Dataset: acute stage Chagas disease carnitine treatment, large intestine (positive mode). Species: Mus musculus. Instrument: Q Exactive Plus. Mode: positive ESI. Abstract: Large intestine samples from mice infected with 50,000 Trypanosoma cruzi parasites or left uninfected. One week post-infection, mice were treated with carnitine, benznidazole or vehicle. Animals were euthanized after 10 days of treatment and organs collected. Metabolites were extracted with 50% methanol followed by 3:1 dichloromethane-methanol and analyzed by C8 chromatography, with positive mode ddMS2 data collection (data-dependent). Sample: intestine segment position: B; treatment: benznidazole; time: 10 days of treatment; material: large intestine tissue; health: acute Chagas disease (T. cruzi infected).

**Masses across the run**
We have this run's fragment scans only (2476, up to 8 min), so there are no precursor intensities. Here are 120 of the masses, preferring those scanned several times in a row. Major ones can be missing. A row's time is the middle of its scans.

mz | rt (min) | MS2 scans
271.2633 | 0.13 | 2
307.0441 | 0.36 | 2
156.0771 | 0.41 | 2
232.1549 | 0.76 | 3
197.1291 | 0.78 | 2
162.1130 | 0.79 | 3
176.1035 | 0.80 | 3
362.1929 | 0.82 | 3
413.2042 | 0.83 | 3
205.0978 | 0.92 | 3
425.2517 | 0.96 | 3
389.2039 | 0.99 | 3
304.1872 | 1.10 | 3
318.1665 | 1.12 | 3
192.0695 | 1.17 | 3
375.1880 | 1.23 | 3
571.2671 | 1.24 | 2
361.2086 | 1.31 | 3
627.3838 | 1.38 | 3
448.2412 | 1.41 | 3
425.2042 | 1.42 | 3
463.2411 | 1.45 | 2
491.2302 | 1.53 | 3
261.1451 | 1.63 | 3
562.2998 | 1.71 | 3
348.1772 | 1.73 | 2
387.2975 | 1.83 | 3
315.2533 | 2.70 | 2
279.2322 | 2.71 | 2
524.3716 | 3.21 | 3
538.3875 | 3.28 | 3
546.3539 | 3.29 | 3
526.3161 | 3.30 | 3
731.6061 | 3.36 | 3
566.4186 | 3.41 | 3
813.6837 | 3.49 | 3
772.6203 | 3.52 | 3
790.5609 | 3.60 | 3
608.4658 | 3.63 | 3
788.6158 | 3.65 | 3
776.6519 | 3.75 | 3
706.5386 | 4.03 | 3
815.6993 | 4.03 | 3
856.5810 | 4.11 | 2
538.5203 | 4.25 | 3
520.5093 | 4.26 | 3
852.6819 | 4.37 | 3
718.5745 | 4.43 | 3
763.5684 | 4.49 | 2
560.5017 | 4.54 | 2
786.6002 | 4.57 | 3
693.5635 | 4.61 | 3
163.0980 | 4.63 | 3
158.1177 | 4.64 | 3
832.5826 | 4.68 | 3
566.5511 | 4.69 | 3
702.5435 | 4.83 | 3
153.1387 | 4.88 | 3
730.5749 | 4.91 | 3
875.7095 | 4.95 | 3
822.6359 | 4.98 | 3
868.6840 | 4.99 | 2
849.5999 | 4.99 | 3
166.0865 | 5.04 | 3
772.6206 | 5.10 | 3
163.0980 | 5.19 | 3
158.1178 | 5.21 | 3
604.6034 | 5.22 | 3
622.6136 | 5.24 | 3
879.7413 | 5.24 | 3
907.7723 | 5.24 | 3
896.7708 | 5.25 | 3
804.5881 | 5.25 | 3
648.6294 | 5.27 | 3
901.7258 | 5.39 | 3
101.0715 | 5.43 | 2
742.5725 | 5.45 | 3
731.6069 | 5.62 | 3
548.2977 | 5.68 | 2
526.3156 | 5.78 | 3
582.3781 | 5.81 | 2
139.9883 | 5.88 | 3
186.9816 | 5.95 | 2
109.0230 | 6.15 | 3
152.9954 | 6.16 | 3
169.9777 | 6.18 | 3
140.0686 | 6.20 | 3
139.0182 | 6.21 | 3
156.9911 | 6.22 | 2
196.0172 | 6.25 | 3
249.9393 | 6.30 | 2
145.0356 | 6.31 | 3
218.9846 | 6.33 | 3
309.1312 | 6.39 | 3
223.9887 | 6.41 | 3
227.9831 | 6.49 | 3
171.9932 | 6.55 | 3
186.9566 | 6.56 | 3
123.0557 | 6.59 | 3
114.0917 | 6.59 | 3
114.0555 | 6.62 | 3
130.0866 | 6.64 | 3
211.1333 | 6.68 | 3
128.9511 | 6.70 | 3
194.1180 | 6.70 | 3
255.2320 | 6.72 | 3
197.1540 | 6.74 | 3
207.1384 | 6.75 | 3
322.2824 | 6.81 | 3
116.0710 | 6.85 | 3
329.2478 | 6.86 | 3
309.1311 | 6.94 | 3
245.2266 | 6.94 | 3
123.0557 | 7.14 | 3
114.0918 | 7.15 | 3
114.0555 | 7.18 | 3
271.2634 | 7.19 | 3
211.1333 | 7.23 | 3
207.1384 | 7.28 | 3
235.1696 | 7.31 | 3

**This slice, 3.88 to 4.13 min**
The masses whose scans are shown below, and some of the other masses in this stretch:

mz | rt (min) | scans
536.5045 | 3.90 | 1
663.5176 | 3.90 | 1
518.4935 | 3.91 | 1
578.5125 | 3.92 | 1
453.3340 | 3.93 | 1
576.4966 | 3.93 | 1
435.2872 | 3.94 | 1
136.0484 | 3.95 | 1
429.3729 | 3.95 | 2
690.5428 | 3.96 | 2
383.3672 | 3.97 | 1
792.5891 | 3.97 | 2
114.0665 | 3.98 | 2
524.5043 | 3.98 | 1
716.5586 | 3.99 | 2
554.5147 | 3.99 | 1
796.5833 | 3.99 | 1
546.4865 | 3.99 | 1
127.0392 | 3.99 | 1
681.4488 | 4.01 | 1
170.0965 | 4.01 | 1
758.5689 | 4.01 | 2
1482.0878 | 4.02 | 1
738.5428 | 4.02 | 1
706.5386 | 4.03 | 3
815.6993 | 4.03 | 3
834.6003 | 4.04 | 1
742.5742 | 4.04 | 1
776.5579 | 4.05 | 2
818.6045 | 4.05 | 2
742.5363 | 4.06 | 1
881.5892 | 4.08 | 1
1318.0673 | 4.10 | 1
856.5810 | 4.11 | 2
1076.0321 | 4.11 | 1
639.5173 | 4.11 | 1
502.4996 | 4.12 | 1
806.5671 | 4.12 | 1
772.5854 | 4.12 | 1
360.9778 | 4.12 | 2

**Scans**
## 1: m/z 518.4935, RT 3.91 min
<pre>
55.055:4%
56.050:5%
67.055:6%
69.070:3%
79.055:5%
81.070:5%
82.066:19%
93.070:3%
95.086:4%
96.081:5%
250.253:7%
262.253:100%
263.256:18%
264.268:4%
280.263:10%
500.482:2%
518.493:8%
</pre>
A weak lead: Cer 34:2;O2, C34H65NO3, [M+H-H2O]+.
Fragment ions: 55.055: C4H7+; 56.050: C3H6N+; 67.055: C5H7+; 79.055: C6H7+; 81.070: C6H9+; 82.066: C5H8N+; 95.086: C7H11+; 96.081: C6H10N+; 250.253: C17H32N+; 262.253: C18H32N+; 280.263: C18H34NO+; 518.493: C34H64NO2+ precursor

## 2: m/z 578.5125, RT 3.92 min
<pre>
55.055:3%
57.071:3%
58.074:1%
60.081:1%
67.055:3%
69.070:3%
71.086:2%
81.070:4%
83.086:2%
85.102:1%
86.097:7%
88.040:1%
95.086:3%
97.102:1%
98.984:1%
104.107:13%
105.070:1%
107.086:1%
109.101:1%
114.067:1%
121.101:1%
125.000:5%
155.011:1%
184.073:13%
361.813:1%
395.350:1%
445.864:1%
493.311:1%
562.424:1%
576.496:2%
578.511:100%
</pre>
Small ions: 121.101 C9H13+, 109.101 C8H13+, 105.070 C8H9+, 104.107 C5H14NO+, 97.102 C7H13+, 95.086 C7H11+, 88.040 C3H6NO2+, 86.097 C5H12N+, 85.102 C6H13+, 83.086 C6H11+, 81.070 C6H9+, 71.086 C5H11+, 69.070 C5H9+, 67.055 C5H7+, 60.081 C3H10N+, 57.071 C4H9+, 55.055 C4H7+. Commonly read as 104.107 (choline), though other structures fit.

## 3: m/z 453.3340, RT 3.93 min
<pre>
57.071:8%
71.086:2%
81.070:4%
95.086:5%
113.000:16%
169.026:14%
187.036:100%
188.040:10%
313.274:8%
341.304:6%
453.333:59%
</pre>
Ion formula probably C28H46NaO3+. Another ion of the same compound would help confirm this.
Fragment ions: 57.071: C4H9+; 95.086: C7H11+; 169.026: C9H6NaO2+; 187.036: C9H8NaO3+; 313.274: C19H37O3+ (loss of C9H9Na); 341.304: C21H41O3+ (loss of C7H5Na); 453.333: C28H46NaO3+ precursor

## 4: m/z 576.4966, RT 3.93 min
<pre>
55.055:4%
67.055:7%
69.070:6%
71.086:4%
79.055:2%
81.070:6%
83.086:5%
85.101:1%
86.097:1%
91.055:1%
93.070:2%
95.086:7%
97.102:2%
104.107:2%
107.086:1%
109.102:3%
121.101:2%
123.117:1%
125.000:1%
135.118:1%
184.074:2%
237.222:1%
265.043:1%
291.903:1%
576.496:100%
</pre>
Ion formula probably C34H67NNaO4+.
Fragment ions: 55.055: C4H7+; 67.055: C5H7+; 69.070: C5H9+; 71.086: C5H11+; 79.055: C6H7+; 81.070: C6H9+; 83.086: C6H11+; 85.101: C6H13+; 86.097: C5H12N+; 91.055: C7H7+; 93.070: C7H9+; 95.086: C7H11+; 97.102: C7H13+; 104.107: C5H14NO+; 107.086: C8H11+; 109.102: C8H13+; 121.101: C9H13+; 123.117: C9H15+; 135.118: C10H15+; 237.222: C16H29O+; 576.496: C34H67NNaO4+ precursor

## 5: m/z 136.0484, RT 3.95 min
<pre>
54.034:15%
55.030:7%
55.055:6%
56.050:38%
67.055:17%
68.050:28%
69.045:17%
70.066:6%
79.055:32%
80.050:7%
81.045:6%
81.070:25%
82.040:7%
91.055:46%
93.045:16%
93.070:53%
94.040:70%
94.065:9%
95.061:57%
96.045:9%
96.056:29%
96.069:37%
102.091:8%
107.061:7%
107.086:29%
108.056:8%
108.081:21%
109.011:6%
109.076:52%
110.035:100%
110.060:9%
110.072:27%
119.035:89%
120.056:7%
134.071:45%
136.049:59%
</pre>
Small ions: 96.056 C4H6N3+, 94.040 C4H4N3+, 81.070 C6H9+, 81.045 C4H5N2+, 69.045 C3H5N2+, 68.050 C4H6N+, 67.055 C5H7+, 56.050 C3H6N+, 55.030 C2H3N2+, 54.034 C3H4N+.

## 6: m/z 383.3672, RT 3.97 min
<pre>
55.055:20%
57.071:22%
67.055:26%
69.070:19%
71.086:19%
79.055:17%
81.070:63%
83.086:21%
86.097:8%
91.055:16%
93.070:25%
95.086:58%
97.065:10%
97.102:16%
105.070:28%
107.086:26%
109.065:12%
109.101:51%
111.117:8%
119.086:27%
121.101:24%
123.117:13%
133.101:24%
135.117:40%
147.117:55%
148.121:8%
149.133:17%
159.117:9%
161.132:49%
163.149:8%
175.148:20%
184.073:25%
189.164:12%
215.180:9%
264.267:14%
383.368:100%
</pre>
Small ions: 163.149 C12H19+, 161.132 C12H17+, 159.117 C12H15+, 149.133 C11H17+, 147.117 C11H15+, 135.117 C10H15+, 133.101 C10H13+, 123.117 C9H15+, 121.101 C9H13+, 119.086 C9H11+, 111.117 C8H15+, 109.101 C8H13+, 109.065 C7H9O+, 107.086 C8H11+, 105.070 C8H9+, 97.102 C7H13+, 97.065 C6H9O+, 95.086 C7H11+, 93.070 C7H9+, 91.055 C7H7+, 86.097 C5H12N+, 83.086 C6H11+, 81.070 C6H9+, 79.055 C6H7+, 71.086 C5H11+, 69.070 C5H9+, 67.055 C5H7+, 57.071 C4H9+, 55.055 C4H7+. Commonly read as 91.055 (benzyl or tropylium), though other structures fit.

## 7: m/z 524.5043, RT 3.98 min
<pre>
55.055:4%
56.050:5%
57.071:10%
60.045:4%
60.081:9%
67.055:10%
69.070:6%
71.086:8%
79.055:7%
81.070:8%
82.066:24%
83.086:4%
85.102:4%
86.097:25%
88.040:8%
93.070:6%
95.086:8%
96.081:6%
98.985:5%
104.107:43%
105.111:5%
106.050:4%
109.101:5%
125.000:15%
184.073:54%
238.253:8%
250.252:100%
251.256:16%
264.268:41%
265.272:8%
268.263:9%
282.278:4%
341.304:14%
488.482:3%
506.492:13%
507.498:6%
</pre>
Level 3: Cer 33:1;O2 | C33H65NO3 | [M+H]+. Only the total of carbons and double bonds is known.
Fragment ions: 55.055: C4H7+; 56.050: C3H6N+; 57.071: C4H9+; 60.045: C2H6NO+; 67.055: C5H7+; 69.070: C5H9+; 71.086: C5H11+; 79.055: C6H7+; 81.070: C6H9+; 82.066: C5H8N+; 83.086: C6H11+; 88.040: C3H6NO2+; 93.070: C7H9+; 95.086: C7H11+; 96.081: C6H10N+; 109.101: C8H13+; 238.253: C16H32N+; 250.252: C17H32N+; 264.268: C18H34N+; 268.263: C17H34NO+; 506.492: C33H64NO2+ (loss of H2O)

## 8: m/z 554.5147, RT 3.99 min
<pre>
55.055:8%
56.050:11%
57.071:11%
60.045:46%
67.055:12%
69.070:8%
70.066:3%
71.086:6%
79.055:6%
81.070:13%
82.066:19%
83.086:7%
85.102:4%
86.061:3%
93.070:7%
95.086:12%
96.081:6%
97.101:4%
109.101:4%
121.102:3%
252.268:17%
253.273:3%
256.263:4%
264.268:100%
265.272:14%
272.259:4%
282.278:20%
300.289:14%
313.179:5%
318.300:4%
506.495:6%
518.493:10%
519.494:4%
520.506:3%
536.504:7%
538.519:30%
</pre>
Probably Cer 34:1;O3, C34H67NO4, as [M+H]+.
Fragment ions: 55.055: C4H7+; 56.050: C3H6N+; 57.071: C4H9+; 60.045: C2H6NO+; 67.055: C5H7+; 69.070: C5H9+; 71.086: C5H11+; 79.055: C6H7+; 81.070: C6H9+; 82.066: C5H8N+; 83.086: C6H11+; 93.070: C7H9+; 95.086: C7H11+; 96.081: C6H10N+; 264.268: C18H34N+; 282.278: C18H36NO+; 300.289: C18H38NO2+; 506.495: C33H64NO2+ (loss of CH4O2); 518.493: C34H64NO2+ (loss of 2 H2O); 536.504: C34H66NO3+ (loss of H2O)

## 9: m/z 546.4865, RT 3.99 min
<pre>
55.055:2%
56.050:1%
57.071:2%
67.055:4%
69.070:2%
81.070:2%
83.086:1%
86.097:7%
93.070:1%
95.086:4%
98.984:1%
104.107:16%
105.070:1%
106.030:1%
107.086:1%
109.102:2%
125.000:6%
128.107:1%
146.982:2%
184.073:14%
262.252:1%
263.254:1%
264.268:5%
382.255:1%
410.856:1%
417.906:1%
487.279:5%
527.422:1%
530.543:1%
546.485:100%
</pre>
Elutes with scan 7, and the two masses fit one molecule, C33H65NO3, as [M+H]+ there and [M+Na]+ here. Without that clue: Small ions: 109.102 C8H13+, 107.086 C8H11+, 105.070 C8H9+, 104.107 C5H14NO+, 95.086 C7H11+, 93.070 C7H9+, 86.097 C5H12N+, 83.086 C6H11+, 81.070 C6H9+, 69.070 C5H9+, 67.055 C5H7+, 57.071 C4H9+, 56.050 C3H6N+, 55.055 C4H7+. Commonly read as 104.107 (choline), though other structures fit.

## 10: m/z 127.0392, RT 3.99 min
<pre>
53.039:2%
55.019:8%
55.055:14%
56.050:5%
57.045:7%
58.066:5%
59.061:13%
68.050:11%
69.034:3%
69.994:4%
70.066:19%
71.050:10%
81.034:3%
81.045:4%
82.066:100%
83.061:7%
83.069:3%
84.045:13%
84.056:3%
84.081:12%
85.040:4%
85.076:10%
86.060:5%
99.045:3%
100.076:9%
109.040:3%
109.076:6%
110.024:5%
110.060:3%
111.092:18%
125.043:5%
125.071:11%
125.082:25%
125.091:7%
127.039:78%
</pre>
Small ions: 71.050 C4H7O+, 57.045 C2H5N2+, 55.055 C4H7+, 55.019 C3H3O+.

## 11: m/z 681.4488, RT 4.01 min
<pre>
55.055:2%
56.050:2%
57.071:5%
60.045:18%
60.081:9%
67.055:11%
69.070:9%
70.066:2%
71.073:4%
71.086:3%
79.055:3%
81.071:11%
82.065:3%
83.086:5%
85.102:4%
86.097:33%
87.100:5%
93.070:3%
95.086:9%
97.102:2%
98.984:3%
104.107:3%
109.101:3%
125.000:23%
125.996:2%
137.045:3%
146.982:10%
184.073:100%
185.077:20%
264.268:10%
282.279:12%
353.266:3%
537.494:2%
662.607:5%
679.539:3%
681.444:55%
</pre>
Small ions: 95.086 C7H11+, 86.097 C5H12N+, 83.086 C6H11+, 81.071 C6H9+, 69.070 C5H9+, 67.055 C5H7+, 60.081 C3H10N+, 60.045 C2H6NO+, 57.071 C4H9+.

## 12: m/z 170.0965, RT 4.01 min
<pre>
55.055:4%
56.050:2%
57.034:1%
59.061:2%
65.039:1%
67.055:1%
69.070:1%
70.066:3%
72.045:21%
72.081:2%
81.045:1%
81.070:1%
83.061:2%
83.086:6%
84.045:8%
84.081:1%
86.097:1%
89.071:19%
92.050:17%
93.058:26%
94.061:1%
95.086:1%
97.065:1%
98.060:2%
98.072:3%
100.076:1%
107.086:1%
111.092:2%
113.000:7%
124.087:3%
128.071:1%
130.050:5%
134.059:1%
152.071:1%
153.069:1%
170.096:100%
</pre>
Composition C12H12N+; not identified further.

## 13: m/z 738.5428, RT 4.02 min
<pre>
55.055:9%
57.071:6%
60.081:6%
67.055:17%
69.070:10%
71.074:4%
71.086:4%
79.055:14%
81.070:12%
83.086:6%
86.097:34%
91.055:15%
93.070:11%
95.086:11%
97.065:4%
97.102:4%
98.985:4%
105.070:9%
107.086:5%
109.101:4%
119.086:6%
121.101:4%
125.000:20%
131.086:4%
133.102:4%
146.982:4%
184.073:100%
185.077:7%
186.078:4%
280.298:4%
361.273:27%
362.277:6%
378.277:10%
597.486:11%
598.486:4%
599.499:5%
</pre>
Ion formula probably C40H78NNaO7P+. Class: Glycerophospholipids. Another ion of the same compound would help confirm this.
Fragment ions: 55.055: C4H7+; 57.071: C4H9+; 60.081: C3H10N+; 67.055: C5H7+; 69.070: C5H9+; 71.086: C5H11+; 79.055: C6H7+; 81.070: C6H9+; 83.086: C6H11+; 86.097: C5H12N+; 91.055: C7H7+; 93.070: C7H9+; 95.086: C7H11+; 97.102: C7H13+; 105.070: C8H9+; 107.086: C8H11+; 119.086: C9H11+; 121.101: C9H13+; 146.982: C2H5NaO4P+

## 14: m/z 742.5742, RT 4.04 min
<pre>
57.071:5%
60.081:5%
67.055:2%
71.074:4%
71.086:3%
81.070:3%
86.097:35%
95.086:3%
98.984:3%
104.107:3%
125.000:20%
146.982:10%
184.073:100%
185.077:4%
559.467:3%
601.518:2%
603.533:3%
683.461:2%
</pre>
Probably PC O-34:3, C42H80NO7P, as [M+H]+.
Fragment ions: 57.071: C4H9+; 60.081: C3H10N+; 86.097: C5H12N+; 125.000: C2H6O4P+; 184.073: C5H15NO4P+

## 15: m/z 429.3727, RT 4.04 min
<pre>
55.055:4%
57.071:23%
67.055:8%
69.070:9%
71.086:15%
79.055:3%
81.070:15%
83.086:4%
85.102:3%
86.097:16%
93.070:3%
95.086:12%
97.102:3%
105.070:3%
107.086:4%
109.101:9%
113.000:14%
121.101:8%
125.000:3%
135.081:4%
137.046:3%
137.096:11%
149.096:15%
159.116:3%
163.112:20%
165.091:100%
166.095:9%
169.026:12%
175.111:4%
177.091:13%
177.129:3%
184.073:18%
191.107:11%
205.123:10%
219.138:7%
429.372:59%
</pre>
Small ions: 121.101 C9H13+, 109.101 C8H13+, 95.086 C7H11+, 86.097 C5H12N+, 81.070 C6H9+, 71.086 C5H11+, 69.070 C5H9+, 67.055 C5H7+, 57.071 C4H9+.

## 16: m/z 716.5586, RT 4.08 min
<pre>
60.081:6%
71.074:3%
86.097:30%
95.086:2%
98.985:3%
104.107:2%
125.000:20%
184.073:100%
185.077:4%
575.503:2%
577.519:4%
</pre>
Lipid: PC O-32:2 (C40H78NO7P, [M+H]+).
Fragment ions: 60.081: C3H10N+; 86.097: C5H12N+; 125.000: C2H6O4P+; 184.073: C5H15NO4P+; 577.519: C37H69O4+ (loss of C3H10NO3P)

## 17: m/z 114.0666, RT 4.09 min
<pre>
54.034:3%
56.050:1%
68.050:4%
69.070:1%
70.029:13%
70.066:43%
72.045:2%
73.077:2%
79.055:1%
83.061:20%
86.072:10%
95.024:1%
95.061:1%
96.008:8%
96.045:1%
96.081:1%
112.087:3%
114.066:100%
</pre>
Composition C4H8N3O+; not identified further.

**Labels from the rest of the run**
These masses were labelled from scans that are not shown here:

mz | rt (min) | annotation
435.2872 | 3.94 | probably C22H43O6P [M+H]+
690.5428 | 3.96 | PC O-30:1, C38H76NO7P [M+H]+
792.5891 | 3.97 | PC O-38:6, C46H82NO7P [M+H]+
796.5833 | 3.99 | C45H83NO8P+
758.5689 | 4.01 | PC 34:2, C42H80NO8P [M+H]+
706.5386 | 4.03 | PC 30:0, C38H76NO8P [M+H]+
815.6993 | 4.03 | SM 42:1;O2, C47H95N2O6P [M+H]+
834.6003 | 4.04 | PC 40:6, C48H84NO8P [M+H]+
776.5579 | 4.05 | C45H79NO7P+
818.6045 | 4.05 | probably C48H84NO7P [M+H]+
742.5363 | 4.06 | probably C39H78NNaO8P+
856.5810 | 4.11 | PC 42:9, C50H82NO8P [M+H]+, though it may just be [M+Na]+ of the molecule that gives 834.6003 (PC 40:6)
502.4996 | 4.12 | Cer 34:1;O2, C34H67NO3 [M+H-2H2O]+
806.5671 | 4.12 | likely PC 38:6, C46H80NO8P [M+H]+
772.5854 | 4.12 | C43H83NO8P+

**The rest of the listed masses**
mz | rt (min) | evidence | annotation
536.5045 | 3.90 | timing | probably [M+H]+ of the molecule that gives 518.4935 (tentatively Cer 34:2;O2)
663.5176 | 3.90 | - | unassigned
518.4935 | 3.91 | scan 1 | tentatively Cer 34:2;O2, C34H65NO3 [M+H-H2O]+
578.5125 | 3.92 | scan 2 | unassigned
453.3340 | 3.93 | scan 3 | tentatively C28H46NaO3+
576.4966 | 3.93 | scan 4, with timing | probably [M+Na]+ of the molecule that gives 554.5147 (likely Cer 34:1;O3)
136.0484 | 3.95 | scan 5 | unassigned
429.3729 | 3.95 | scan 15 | unassigned
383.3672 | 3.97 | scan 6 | unassigned
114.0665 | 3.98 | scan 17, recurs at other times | probably C4H8N3O+ (perhaps background, or a peak's tail)
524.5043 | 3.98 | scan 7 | Cer 33:1;O2, C33H65NO3 [M+H]+
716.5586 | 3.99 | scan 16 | PC O-32:2, C40H78NO7P [M+H]+
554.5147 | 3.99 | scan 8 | likely Cer 34:1;O3, C34H67NO4 [M+H]+
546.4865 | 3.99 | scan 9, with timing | probably [M+Na]+ of the molecule that gives 524.5043 (Cer 33:1;O2)
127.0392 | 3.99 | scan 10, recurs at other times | unassigned (perhaps background, or a peak's tail)
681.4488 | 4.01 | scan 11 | unassigned
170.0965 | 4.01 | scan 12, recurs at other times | probably C12H12N+ (perhaps background, or a peak's tail)
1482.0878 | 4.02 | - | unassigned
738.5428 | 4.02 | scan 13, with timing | probably [M+Na]+ of the molecule that gives 716.5586 (PC O-32:2)
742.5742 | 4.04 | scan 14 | likely PC O-34:3, C42H80NO7P [M+H]+
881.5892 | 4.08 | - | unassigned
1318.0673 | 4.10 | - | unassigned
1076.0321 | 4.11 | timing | probably [2M+H]+ of the molecule that gives 502.4996 (Cer 34:1;O2)
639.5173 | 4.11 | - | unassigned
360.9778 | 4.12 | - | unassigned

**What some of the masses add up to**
- At 3.91 min, 2 masses probably come from one molecule, tentatively Cer 34:2;O2 (C34H65NO3): 518.4935 [M+H-H2O]+ and 536.5045 [M+H]+.
- At 3.98 min, 2 masses probably come from one molecule, Cer 33:1;O2 (C33H65NO3): 524.5043 [M+H]+ and 546.4865 [M+Na]+.
- At 3.99 min, 2 masses probably come from one molecule, PC O-32:2 (C40H78NO7P): 716.5586 [M+H]+ and 738.5428 [M+Na]+.
- At 3.99 min, 2 masses probably come from one molecule, likely Cer 34:1;O3 (C34H67NO4): 554.5147 [M+H]+ and 576.4966 [M+Na]+.
- At 4.12 min, 2 masses probably come from one molecule, Cer 34:1;O2 (C34H67NO3): 502.4996 [M+H-2H2O]+ and 1076.0321 [2M+H]+.